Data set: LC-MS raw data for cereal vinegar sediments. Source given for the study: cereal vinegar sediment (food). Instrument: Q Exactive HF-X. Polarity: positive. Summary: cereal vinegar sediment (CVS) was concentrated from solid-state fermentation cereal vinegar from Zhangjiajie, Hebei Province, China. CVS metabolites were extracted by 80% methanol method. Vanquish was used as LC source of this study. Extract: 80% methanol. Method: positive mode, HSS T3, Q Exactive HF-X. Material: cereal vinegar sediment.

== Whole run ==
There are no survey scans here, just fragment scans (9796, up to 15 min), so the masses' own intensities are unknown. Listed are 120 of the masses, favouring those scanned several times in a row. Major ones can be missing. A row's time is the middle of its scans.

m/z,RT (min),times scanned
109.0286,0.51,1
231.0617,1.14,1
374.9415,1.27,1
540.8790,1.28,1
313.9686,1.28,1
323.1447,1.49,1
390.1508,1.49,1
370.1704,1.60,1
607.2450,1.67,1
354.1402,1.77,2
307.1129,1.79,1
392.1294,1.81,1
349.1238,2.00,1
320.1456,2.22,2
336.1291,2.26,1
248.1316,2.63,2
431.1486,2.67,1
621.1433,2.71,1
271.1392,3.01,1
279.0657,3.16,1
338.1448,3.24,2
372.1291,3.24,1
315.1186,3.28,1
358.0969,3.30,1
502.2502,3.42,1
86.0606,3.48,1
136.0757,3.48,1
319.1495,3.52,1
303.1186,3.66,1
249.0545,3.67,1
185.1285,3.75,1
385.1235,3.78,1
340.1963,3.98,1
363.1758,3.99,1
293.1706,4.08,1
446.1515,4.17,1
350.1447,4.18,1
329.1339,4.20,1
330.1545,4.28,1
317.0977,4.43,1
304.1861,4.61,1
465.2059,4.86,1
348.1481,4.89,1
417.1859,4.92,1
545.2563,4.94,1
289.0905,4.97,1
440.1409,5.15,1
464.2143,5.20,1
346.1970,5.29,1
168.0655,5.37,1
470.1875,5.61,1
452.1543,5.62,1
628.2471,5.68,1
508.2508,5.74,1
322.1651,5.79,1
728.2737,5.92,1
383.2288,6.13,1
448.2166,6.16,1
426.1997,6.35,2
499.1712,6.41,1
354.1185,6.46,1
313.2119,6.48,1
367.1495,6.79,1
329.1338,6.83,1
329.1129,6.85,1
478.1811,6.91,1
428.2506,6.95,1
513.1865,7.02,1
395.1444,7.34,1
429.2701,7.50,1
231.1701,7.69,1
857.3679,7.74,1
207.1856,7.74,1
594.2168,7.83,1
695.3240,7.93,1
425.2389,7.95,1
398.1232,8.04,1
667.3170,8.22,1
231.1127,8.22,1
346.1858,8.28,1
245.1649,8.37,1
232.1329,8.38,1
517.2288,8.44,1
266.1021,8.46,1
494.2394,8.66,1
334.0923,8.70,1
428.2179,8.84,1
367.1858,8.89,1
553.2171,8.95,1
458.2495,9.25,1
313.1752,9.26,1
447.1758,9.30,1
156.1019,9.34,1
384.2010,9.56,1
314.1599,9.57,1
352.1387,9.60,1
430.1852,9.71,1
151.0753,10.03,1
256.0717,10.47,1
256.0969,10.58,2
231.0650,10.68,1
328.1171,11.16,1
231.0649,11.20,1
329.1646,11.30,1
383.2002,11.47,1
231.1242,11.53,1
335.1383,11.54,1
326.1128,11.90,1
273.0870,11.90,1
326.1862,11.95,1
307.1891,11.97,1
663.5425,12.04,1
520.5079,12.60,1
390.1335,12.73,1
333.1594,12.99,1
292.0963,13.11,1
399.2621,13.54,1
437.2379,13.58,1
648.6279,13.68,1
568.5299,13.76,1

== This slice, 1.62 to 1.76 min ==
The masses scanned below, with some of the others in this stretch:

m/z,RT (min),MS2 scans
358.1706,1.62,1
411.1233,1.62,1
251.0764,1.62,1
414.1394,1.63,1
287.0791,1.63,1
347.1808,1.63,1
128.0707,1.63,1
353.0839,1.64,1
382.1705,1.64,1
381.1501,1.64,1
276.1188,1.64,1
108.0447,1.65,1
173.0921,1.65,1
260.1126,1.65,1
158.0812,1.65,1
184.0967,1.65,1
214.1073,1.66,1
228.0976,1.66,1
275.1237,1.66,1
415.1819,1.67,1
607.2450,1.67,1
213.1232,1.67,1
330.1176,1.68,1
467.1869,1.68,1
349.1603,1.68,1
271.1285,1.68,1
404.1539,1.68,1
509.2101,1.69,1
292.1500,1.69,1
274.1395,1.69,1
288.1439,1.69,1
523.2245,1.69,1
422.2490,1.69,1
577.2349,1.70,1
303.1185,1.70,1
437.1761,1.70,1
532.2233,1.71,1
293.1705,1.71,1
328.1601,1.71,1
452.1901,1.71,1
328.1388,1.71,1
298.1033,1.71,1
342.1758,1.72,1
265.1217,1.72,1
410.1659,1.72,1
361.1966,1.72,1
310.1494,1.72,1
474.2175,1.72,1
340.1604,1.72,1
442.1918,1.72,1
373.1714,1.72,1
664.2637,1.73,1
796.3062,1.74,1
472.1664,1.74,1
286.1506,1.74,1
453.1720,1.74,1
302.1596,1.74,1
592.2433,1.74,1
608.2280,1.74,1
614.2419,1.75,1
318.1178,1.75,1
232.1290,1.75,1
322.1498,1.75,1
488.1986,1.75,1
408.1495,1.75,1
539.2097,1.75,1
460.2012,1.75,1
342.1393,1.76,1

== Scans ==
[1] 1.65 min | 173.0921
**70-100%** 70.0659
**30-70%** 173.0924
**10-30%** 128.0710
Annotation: Ion formula C7H13N2O3+; adduct and structure open.
Peak formulas, by exact mass: 173.0924 = precursor; 128.0710 = C6H10NO2+ (loss of CH3NO); 70.0659 = C4H8N+

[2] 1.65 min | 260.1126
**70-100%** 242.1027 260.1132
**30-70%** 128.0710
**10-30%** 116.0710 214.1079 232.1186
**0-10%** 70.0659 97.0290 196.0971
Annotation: Ion formula C11H18NO6+; adduct and structure open.
Peak formulas, by exact mass: 260.1132 = precursor; 242.1027 = C11H16NO5+ (loss of H2O); 232.1186 = C10H18NO5+ (loss of CO); 214.1079 = C10H16NO4+ (loss of CH2O2); 196.0971 = C10H14NO3+ (loss of CH2O2 + H2O); 128.0710 = C6H10NO2+; 116.0710 = C5H10NO2+; 97.0290 = C5H5O2+; 70.0659 = C4H8N+

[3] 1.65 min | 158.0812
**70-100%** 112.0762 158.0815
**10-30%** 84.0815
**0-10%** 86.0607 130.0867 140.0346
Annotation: Ion formula C7H12NO3+; adduct and structure open.
Peak formulas, by exact mass: 158.0815 = precursor; 130.0867 = C6H12NO2+ (loss of CO); 112.0762 = C6H10NO+ (loss of CH2O2); 86.0607 = C4H8NO+ (loss of C3H4O2); 84.0815 = C5H10N+ (loss of C2H2O3)

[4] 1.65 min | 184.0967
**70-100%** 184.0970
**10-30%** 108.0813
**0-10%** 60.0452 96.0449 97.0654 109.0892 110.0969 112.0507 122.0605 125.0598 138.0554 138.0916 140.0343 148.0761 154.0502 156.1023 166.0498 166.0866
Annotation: Ion formula C9H14NO3+; adduct and structure open.
Peak formulas, by exact mass: 184.0970 = precursor; 166.0866 = C9H12NO2+ (loss of H2O); 156.1023 = C8H14NO2+ (loss of CO); 154.0502 = C7H8NO3+ (loss of C2H6); 148.0761 = C9H10NO+ (loss of 2 H2O); 140.0343 = C6H6NO3+ (loss of C3H8); 138.0916 = C8H12NO+ (loss of CH2O2); 138.0554 = C7H8NO2+ (loss of C2H6O); 125.0598 = C7H9O2+ (loss of C2H5NO); 122.0605 = C7H8NO+ (loss of C2H6O2); 110.0969 = C7H12N+ (loss of C2H2O3); 108.0813 = C7H10N+ (loss of C2H4O3); 97.0654 = C6H9O+ (loss of C3H5NO2); 96.0449 = C5H6NO+ (loss of C4H8O2); 60.0452 = C2H6NO+

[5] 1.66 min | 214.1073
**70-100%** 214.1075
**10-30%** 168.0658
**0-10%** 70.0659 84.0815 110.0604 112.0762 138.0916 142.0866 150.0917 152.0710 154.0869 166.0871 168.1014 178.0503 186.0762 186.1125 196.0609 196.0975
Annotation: Ion formula C10H16NO4+; adduct and structure open. Possibly formed in the source.
Peak formulas, by exact mass: 214.1075 = precursor; 196.0975 = C10H14NO3+ (loss of H2O); 186.1125 = C9H16NO3+ (loss of CO); 186.0762 = C8H12NO4+ (loss of C2H4); 168.0658 = C8H10NO3+ (loss of C2H6O); 166.0871 = C9H12NO2+ (loss of CH4O2); 154.0869 = C8H12NO2+ (loss of C2H4O2); 152.0710 = C8H10NO2+ (loss of C2H6O2); 150.0917 = C9H12NO+ (loss of CH2O2 + H2O); 142.0866 = C7H12NO2+ (loss of C3H4O2); 138.0916 = C8H12NO+ (loss of C2H4O3); 112.0762 = C6H10NO+; 110.0604 = C6H8NO+; 84.0815 = C5H10N+; 70.0659 = C4H8N+

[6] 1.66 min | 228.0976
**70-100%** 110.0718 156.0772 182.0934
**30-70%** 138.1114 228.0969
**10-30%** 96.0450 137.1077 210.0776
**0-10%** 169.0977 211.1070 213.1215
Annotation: Ion formula C9H14N3O4+; adduct and structure open.
Peak formulas, by exact mass: 228.0969 = precursor; 182.0934 = C8H12N3O2+ (loss of CH2O2); 169.0977 = C8H13N2O2+ (loss of CHNO2); 156.0772 = C6H10N3O2+ (loss of C3H4O2); 137.1077 = C8H13N2+ (loss of CHNO4); 110.0718 = C5H8N3+; 96.0450 = C5H6NO+

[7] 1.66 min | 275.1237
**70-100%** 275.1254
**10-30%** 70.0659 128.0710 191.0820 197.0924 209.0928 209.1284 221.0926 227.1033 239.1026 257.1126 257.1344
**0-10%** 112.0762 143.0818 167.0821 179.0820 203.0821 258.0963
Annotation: Ion formula C11H19N2O6+; adduct and structure open.
Peak formulas, by exact mass: 275.1254 = precursor; 227.1033 = C10H15N2O4+ (loss of CH4O2); 221.0926 = C11H13N2O3+ (loss of 3 H2O); 209.0928 = C10H13N2O3+; 203.0821 = C11H11N2O2+; 197.0924 = C9H13N2O3+ (loss of C2H6O3); 191.0820 = C10H11N2O2+; 179.0820 = C9H11N2O2+; 167.0821 = C8H11N2O2+; 143.0818 = C6H11N2O2+; 128.0710 = C6H10NO2+; 112.0762 = C6H10NO+; 70.0659 = C4H8N+

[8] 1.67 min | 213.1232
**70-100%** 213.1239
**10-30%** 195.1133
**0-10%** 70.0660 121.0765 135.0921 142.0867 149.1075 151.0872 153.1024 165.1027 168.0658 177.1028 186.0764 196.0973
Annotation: Ion formula C10H17N2O3+; adduct and structure open.
Peak formulas, by exact mass: 213.1239 = precursor; 196.0973 = C10H14NO3+ (loss of NH3); 195.1133 = C10H15N2O2+ (loss of H2O); 177.1028 = C10H13N2O+ (loss of 2 H2O); 168.0658 = C8H10NO3+ (loss of C2H7N); 165.1027 = C9H13N2O+ (loss of CH4O2); 153.1024 = C8H13N2O+ (loss of C2H4O2); 151.0872 = C8H11N2O+ (loss of C2H6O2); 149.1075 = C9H13N2+ (loss of CH2O2 + H2O); 142.0867 = C7H12NO2+ (loss of C3H5NO); 135.0921 = C8H11N2+ (loss of C2H6O3); 121.0765 = C7H9N2+ (loss of C3H8O3); 70.0660 = C4H8N+

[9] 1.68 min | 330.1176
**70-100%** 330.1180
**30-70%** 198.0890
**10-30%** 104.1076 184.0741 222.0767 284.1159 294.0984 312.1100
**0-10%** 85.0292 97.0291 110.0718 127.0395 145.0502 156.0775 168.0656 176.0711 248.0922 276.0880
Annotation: Precursor ion composition C14H20NO8+; no structure assigned.
Peak formulas, by exact mass: 330.1180 = precursor; 312.1100 = C14H18NO7+ (loss of H2O); 294.0984 = C14H16NO6+ (loss of 2 H2O); 276.0880 = C14H14NO5+ (loss of 3 H2O); 248.0922 = C13H14NO4+; 222.0767 = C11H12NO4+; 198.0890 = C10H14O4+•; 176.0711 = C10H10NO2+; 168.0656 = C8H10NO3+; 145.0502 = C6H9O4+; 127.0395 = C6H7O3+; 104.1076 = C5H14NO+; 97.0291 = C5H5O2+; 85.0292 = C4H5O2+

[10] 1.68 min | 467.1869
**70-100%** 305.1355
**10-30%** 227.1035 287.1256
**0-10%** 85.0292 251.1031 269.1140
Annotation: Ion formula C18H31N2O12+; adduct and structure open.
Peak formulas, by exact mass: 305.1355 = C12H21N2O7+; 287.1256 = C12H19N2O6+; 269.1140 = C12H17N2O5+; 251.1031 = C12H15N2O4+; 227.1035 = C10H15N2O4+; 85.0292 = C4H5O2+

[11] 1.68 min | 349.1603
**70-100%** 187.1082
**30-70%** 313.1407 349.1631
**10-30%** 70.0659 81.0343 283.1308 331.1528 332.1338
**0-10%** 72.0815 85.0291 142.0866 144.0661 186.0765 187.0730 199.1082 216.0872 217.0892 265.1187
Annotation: C14H25N2O8+; most likely C14H24N2O8 as [M+H]+. No structure assigned.
Peak formulas, by exact mass: 349.1631 = precursor; 313.1407 = C14H21N2O6+ (loss of 2 H2O); 283.1308 = C13H19N2O5+; 265.1187 = C13H17N2O4+; 216.0872 = C9H14NO5+; 199.1082 = C9H15N2O3+; 187.1082 = C8H15N2O3+; 187.0730 = C7H11N2O4+; 186.0765 = C8H12NO4+; 144.0661 = C6H10NO3+; 142.0866 = C7H12NO2+; 85.0291 = C4H5O2+; 81.0343 = C5H5O+; 72.0815 = C4H10N+; 70.0659 = C4H8N+

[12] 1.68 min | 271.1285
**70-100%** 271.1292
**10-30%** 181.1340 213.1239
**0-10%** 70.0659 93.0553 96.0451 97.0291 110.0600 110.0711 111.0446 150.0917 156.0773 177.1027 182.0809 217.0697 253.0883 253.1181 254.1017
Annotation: Ion formula probably C12H19N2O5+.
Peak formulas, by exact mass: 271.1292 = precursor; 213.1239 = C10H17N2O3+ (loss of C2H2O2); 181.1340 = C10H17N2O+ (loss of C2H2O4); 177.1027 = C10H13N2O+ (loss of C2H6O4); 150.0917 = C9H12NO+; 111.0446 = C6H7O2+; 110.0600 = C6H8NO+; 97.0291 = C5H5O2+; 96.0451 = C5H6NO+; 93.0553 = C3H9O3+; 70.0659 = C4H8N+

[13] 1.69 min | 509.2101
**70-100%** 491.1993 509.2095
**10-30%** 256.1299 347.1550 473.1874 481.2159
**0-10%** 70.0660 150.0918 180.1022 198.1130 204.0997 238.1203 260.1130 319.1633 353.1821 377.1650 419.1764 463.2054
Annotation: Fragments with one fitting formula: 150.0918 C9H12NO+, 70.0660 C4H8N+.

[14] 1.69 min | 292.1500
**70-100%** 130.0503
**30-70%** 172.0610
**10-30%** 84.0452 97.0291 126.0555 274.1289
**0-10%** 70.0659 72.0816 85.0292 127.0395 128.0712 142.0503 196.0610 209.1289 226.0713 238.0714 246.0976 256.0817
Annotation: Ion formula C11H22N3O6+; adduct and structure open. This ion alone may not settle the call.
Peak formulas, by exact mass: 246.0976 = C10H16NO6+ (loss of CH6N2); 196.0610 = C9H10NO4+; 172.0610 = C7H10NO4+; 142.0503 = C6H8NO3+; 130.0503 = C5H8NO3+; 128.0712 = C6H10NO2+; 127.0395 = C6H7O3+; 126.0555 = C6H8NO2+; 97.0291 = C5H5O2+; 85.0292 = C4H5O2+; 84.0452 = C4H6NO+; 72.0816 = C4H10N+; 70.0659 = C4H8N+

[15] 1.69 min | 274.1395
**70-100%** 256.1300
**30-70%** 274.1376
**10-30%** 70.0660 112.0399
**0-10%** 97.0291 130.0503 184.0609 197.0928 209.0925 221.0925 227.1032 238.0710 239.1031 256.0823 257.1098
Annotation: Ion formula C11H20N3O5+; adduct and structure open.
Peak formulas, by exact mass: 256.1300 = C11H18N3O4+ (loss of H2O); 239.1031 = C11H15N2O4+ (loss of H2O + NH3); 227.1032 = C10H15N2O4+ (loss of CH5NO); 221.0925 = C11H13N2O3+ (loss of 2 H2O + NH3); 209.0925 = C10H13N2O3+; 197.0928 = C9H13N2O3+ (loss of C2H7NO2); 184.0609 = C8H10NO4+ (loss of C3H10N2O); 130.0503 = C5H8NO3+; 112.0399 = C5H6NO2+; 97.0291 = C5H5O2+; 70.0660 = C4H8N+

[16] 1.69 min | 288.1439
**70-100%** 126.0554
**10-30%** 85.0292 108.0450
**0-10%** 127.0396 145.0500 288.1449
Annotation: Ion formula C13H22NO6+; adduct and structure open.
Peak formulas, by exact mass: 288.1449 = precursor; 145.0500 = C6H9O4+; 127.0396 = C6H7O3+; 126.0554 = C6H8NO2+; 108.0450 = C6H6NO+; 85.0292 = C4H5O2+

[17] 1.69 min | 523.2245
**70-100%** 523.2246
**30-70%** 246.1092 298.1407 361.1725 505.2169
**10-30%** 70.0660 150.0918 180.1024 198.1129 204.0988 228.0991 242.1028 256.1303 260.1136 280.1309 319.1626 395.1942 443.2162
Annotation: Mass differences fit H2O to 505.2169, C6H10O5 to 361.1725. Tentative formulas, best first: C20H35N4O12+ 0.81. Top candidate: [M+H]+ of C20H34N4O12. If C20H35N4O12+: assigned product ions: 505.2169 C20H33N4O11+, 443.2162 C19H31N4O8+, 319.1626 C12H23N4O6+, 298.1407 C13H20N3O5+, 280.1309 C13H18N3O4+, 260.1136 C11H18NO6+, 256.1303 C11H18N3O4+, 246.1092 C9H16N3O5+, 242.1028 C11H16NO5+, 228.0991 C9H14N3O4+, 204.0988 C7H14N3O4+, 198.1129 C10H16NO3+, 180.1024 C10H14NO2+, 150.0918 C9H12NO+, 70.0660 C4H8N+.

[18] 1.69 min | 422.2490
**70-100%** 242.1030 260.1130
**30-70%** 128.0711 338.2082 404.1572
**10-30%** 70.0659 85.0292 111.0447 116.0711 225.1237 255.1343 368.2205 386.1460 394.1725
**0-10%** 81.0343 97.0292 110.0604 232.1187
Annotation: Fragments with one fitting formula: 128.0711 C6H10NO2+, 116.0711 C5H10NO2+, 111.0447 C6H7O2+, 110.0604 C6H8NO+, 97.0292 C5H5O2+, 85.0292 C4H5O2+, 81.0343 C5H5O+, 70.0659 C4H8N+. Tentative formulas, best first: C18H36N3O8+ 0.14.

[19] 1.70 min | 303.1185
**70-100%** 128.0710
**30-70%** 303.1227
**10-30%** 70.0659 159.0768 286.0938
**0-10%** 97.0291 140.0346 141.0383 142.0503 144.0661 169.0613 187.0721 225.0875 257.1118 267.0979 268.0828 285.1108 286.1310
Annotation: Ion formula C12H19N2O7+; adduct and structure open.
Peak formulas, by exact mass: 303.1227 = precursor; 286.0938 = C12H16NO7+ (loss of NH3); 268.0828 = C12H14NO6+ (loss of H2O + NH3); 267.0979 = C12H15N2O5+ (loss of 2 H2O); 225.0875 = C10H13N2O4+ (loss of C2H6O3); 187.0721 = C7H11N2O4+; 169.0613 = C7H9N2O3+; 159.0768 = C6H11N2O3+; 144.0661 = C6H10NO3+; 142.0503 = C6H8NO3+; 140.0346 = C6H6NO3+; 128.0710 = C6H10NO2+; 97.0291 = C5H5O2+; 70.0659 = C4H8N+

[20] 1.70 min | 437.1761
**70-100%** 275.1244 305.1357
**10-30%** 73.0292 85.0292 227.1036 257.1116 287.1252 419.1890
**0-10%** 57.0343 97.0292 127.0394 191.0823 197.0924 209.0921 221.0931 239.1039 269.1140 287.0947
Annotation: Ion formula probably C17H29N2O11+.
Peak formulas, by exact mass: 305.1357 = C12H21N2O7+; 287.1252 = C12H19N2O6+; 275.1244 = C11H19N2O6+; 269.1140 = C12H17N2O5+; 239.1039 = C11H15N2O4+; 227.1036 = C10H15N2O4+; 221.0931 = C11H13N2O3+; 209.0921 = C10H13N2O3+; 197.0924 = C9H13N2O3+; 191.0823 = C10H11N2O2+; 127.0394 = C6H7O3+; 97.0292 = C5H5O2+; 85.0292 = C4H5O2+; 73.0292 = C3H5O2+; 57.0343 = C3H5O+

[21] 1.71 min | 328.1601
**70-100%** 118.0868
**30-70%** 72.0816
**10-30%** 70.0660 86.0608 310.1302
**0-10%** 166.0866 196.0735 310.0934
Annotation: Ion formula C12H26NO9+; adduct and structure open. This ion alone may not settle the call.
Peak formulas, by exact mass: 166.0866 = C9H12NO2+; 118.0868 = C5H12NO2+; 86.0608 = C4H8NO+; 72.0816 = C4H10N+; 70.0660 = C4H8N+

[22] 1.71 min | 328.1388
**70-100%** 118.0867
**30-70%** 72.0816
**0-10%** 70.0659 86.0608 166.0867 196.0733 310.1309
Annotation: Ion formula C15H22NO7+; adduct and structure open.
Peak formulas, by exact mass: 310.1309 = C15H20NO6+ (loss of H2O); 166.0867 = C9H12NO2+; 118.0867 = C5H12NO2+; 86.0608 = C4H8NO+; 72.0816 = C4H10N+; 70.0659 = C4H8N+

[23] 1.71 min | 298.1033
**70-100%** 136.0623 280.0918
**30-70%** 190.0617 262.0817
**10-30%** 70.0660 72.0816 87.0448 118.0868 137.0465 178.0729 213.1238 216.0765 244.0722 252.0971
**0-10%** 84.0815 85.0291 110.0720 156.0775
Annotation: Mass differences fit 3 H2O to 244.0722. Fragments with one fitting formula: 156.0775 C6H10N3O2+, 137.0465 C5H5N4O+, 136.0623 C5H6N5+, 118.0868 C5H12NO2+, 110.0720 C5H8N3+, 87.0448 C4H7O2+, 85.0291 C4H5O2+, 84.0815 C5H10N+, 72.0816 C4H10N+, 70.0660 C4H8N+. Possible markers: 136.0623 (protonated adenine).

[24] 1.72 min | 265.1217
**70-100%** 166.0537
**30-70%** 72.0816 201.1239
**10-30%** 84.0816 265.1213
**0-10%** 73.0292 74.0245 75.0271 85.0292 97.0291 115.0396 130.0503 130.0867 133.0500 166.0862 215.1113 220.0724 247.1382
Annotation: C10H21N2O4S+; most likely C10H20N2O4S as [M+H]+. No structure assigned.
Peak formulas, by exact mass: 265.1213 = precursor; 201.1239 = C9H17N2O3+ (loss of CH4OS); 166.0862 = C9H12NO2+; 166.0537 = C5H12NO3S+ (loss of C5H9NO); 133.0500 = C5H9O4+; 130.0867 = C6H12NO2+; 130.0503 = C5H8NO3+; 115.0396 = C5H7O3+; 97.0291 = C5H5O2+; 85.0292 = C4H5O2+; 84.0816 = C5H10N+; 75.0271 = C3H7S+; 74.0245 = C2H4NO2+; 73.0292 = C3H5O2+; 72.0816 = C4H10N+
Candidates for C10H20N2O4S [M+H]+, with the chance of each: CC(C)C(N)C(=O)NC(CC[S+](C)[O-])C(=O)O (0.34); other (0.66)

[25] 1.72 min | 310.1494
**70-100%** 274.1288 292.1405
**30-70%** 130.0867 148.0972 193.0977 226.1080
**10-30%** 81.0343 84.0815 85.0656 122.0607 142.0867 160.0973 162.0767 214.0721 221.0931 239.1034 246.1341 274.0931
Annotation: C12H24NO8+; most likely C12H23NO8 as [M+H]+. No structure assigned.
Peak formulas, by exact mass: 292.1405 = C12H22NO7+ (loss of H2O); 274.1288 = C12H20NO6+ (loss of 2 H2O); 246.1341 = C11H20NO5+ (loss of CH2O2 + H2O); 226.1080 = C11H16NO4+; 214.0721 = C9H12NO5+; 162.0767 = C6H12NO4+; 160.0973 = C7H14NO3+; 148.0972 = C6H14NO3+; 142.0867 = C7H12NO2+; 130.0867 = C6H12NO2+; 122.0607 = C7H8NO+; 85.0656 = C5H9O+; 84.0815 = C5H10N+; 81.0343 = C5H5O+

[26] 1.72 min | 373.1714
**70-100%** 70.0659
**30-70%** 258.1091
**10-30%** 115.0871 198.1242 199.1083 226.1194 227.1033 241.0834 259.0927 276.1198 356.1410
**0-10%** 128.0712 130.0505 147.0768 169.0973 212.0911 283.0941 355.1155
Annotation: C15H25N4O7+; most likely C15H24N4O7 as [M+H]+. No structure assigned.
Peak formulas, by exact mass: 283.0941 = C12H15N2O6+ (loss of C3H10N2O); 276.1198 = C10H18N3O6+ (loss of C5H7NO); 259.0927 = C10H15N2O6+; 258.1091 = C10H16N3O5+; 241.0834 = C10H13N2O5+; 227.1033 = C10H15N2O4+; 226.1194 = C10H16N3O3+; 199.1083 = C9H15N2O3+; 198.1242 = C9H16N3O2+; 169.0973 = C8H13N2O2+; 147.0768 = C5H11N2O3+; 130.0505 = C5H8NO3+; 128.0712 = C6H10NO2+; 115.0871 = C5H11N2O+; 70.0659 = C4H8N+

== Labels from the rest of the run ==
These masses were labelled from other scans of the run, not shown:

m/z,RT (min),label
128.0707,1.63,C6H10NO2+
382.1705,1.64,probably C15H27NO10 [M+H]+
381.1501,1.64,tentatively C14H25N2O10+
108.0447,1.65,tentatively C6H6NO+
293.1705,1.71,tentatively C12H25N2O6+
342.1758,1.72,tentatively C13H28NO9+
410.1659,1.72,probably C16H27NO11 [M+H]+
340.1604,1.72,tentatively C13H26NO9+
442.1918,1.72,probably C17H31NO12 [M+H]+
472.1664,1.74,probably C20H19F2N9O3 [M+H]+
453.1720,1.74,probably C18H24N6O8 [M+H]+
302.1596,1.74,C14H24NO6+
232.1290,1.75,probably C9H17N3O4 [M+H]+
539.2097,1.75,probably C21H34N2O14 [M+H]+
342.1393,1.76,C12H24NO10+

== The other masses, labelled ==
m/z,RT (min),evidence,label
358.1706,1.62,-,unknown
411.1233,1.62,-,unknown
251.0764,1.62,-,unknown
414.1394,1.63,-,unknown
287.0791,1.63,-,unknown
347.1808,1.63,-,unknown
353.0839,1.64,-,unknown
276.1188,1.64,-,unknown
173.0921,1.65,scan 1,C7H13N2O3+
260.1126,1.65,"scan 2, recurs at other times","C11H18NO6+ (perhaps background, or a peak's tail)"
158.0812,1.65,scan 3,C7H12NO3+
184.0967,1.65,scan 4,C9H14NO3+
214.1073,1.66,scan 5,C10H16NO4+
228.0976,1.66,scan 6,C9H14N3O4+
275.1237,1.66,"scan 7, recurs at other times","C11H19N2O6+ (perhaps background, or a peak's tail)"
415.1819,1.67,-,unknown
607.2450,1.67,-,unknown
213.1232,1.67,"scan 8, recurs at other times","C10H17N2O3+ (perhaps background, or a peak's tail)"
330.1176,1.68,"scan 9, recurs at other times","C14H20NO8+ (perhaps background, or a peak's tail)"
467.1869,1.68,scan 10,C18H31N2O12+
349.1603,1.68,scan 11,probably C14H24N2O8 [M+H]+
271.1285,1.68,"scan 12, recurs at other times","tentatively C12H19N2O5+ (perhaps background, or a peak's tail)"
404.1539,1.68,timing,probably [M+Na]+ of the molecule that gives 382.1705 (C15H27NO10)
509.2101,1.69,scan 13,unknown
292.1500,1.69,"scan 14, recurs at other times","probably C11H22N3O6+ (perhaps background, or a peak's tail)"
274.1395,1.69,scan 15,C11H20N3O5+
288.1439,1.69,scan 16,C13H22NO6+
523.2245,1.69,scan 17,unknown
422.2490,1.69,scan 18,unknown
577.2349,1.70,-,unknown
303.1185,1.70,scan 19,C12H19N2O7+
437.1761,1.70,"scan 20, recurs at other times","tentatively C17H29N2O11+ (perhaps background, or a peak's tail)"
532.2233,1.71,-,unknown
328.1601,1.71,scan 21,probably C12H26NO9+
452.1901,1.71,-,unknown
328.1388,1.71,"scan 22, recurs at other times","C15H22NO7+ (perhaps background, or a peak's tail)"
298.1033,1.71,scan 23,unknown
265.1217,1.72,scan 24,probably C10H20N2O4S [M+H]+
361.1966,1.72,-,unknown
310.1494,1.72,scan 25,probably C12H23NO8 [M+H]+
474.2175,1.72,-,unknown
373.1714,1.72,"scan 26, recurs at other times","probably C15H24N4O7 [M+H]+ (perhaps background, or a peak's tail)"
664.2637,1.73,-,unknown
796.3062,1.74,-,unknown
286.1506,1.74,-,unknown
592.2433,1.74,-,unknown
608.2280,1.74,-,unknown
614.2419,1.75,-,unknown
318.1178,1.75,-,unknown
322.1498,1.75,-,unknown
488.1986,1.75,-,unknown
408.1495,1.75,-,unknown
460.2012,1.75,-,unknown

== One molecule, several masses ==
- At 1.64 min, 2 masses probably come from one molecule, C15H27NO10: 382.1705 [M+H]+ and 404.1539 [M+Na]+.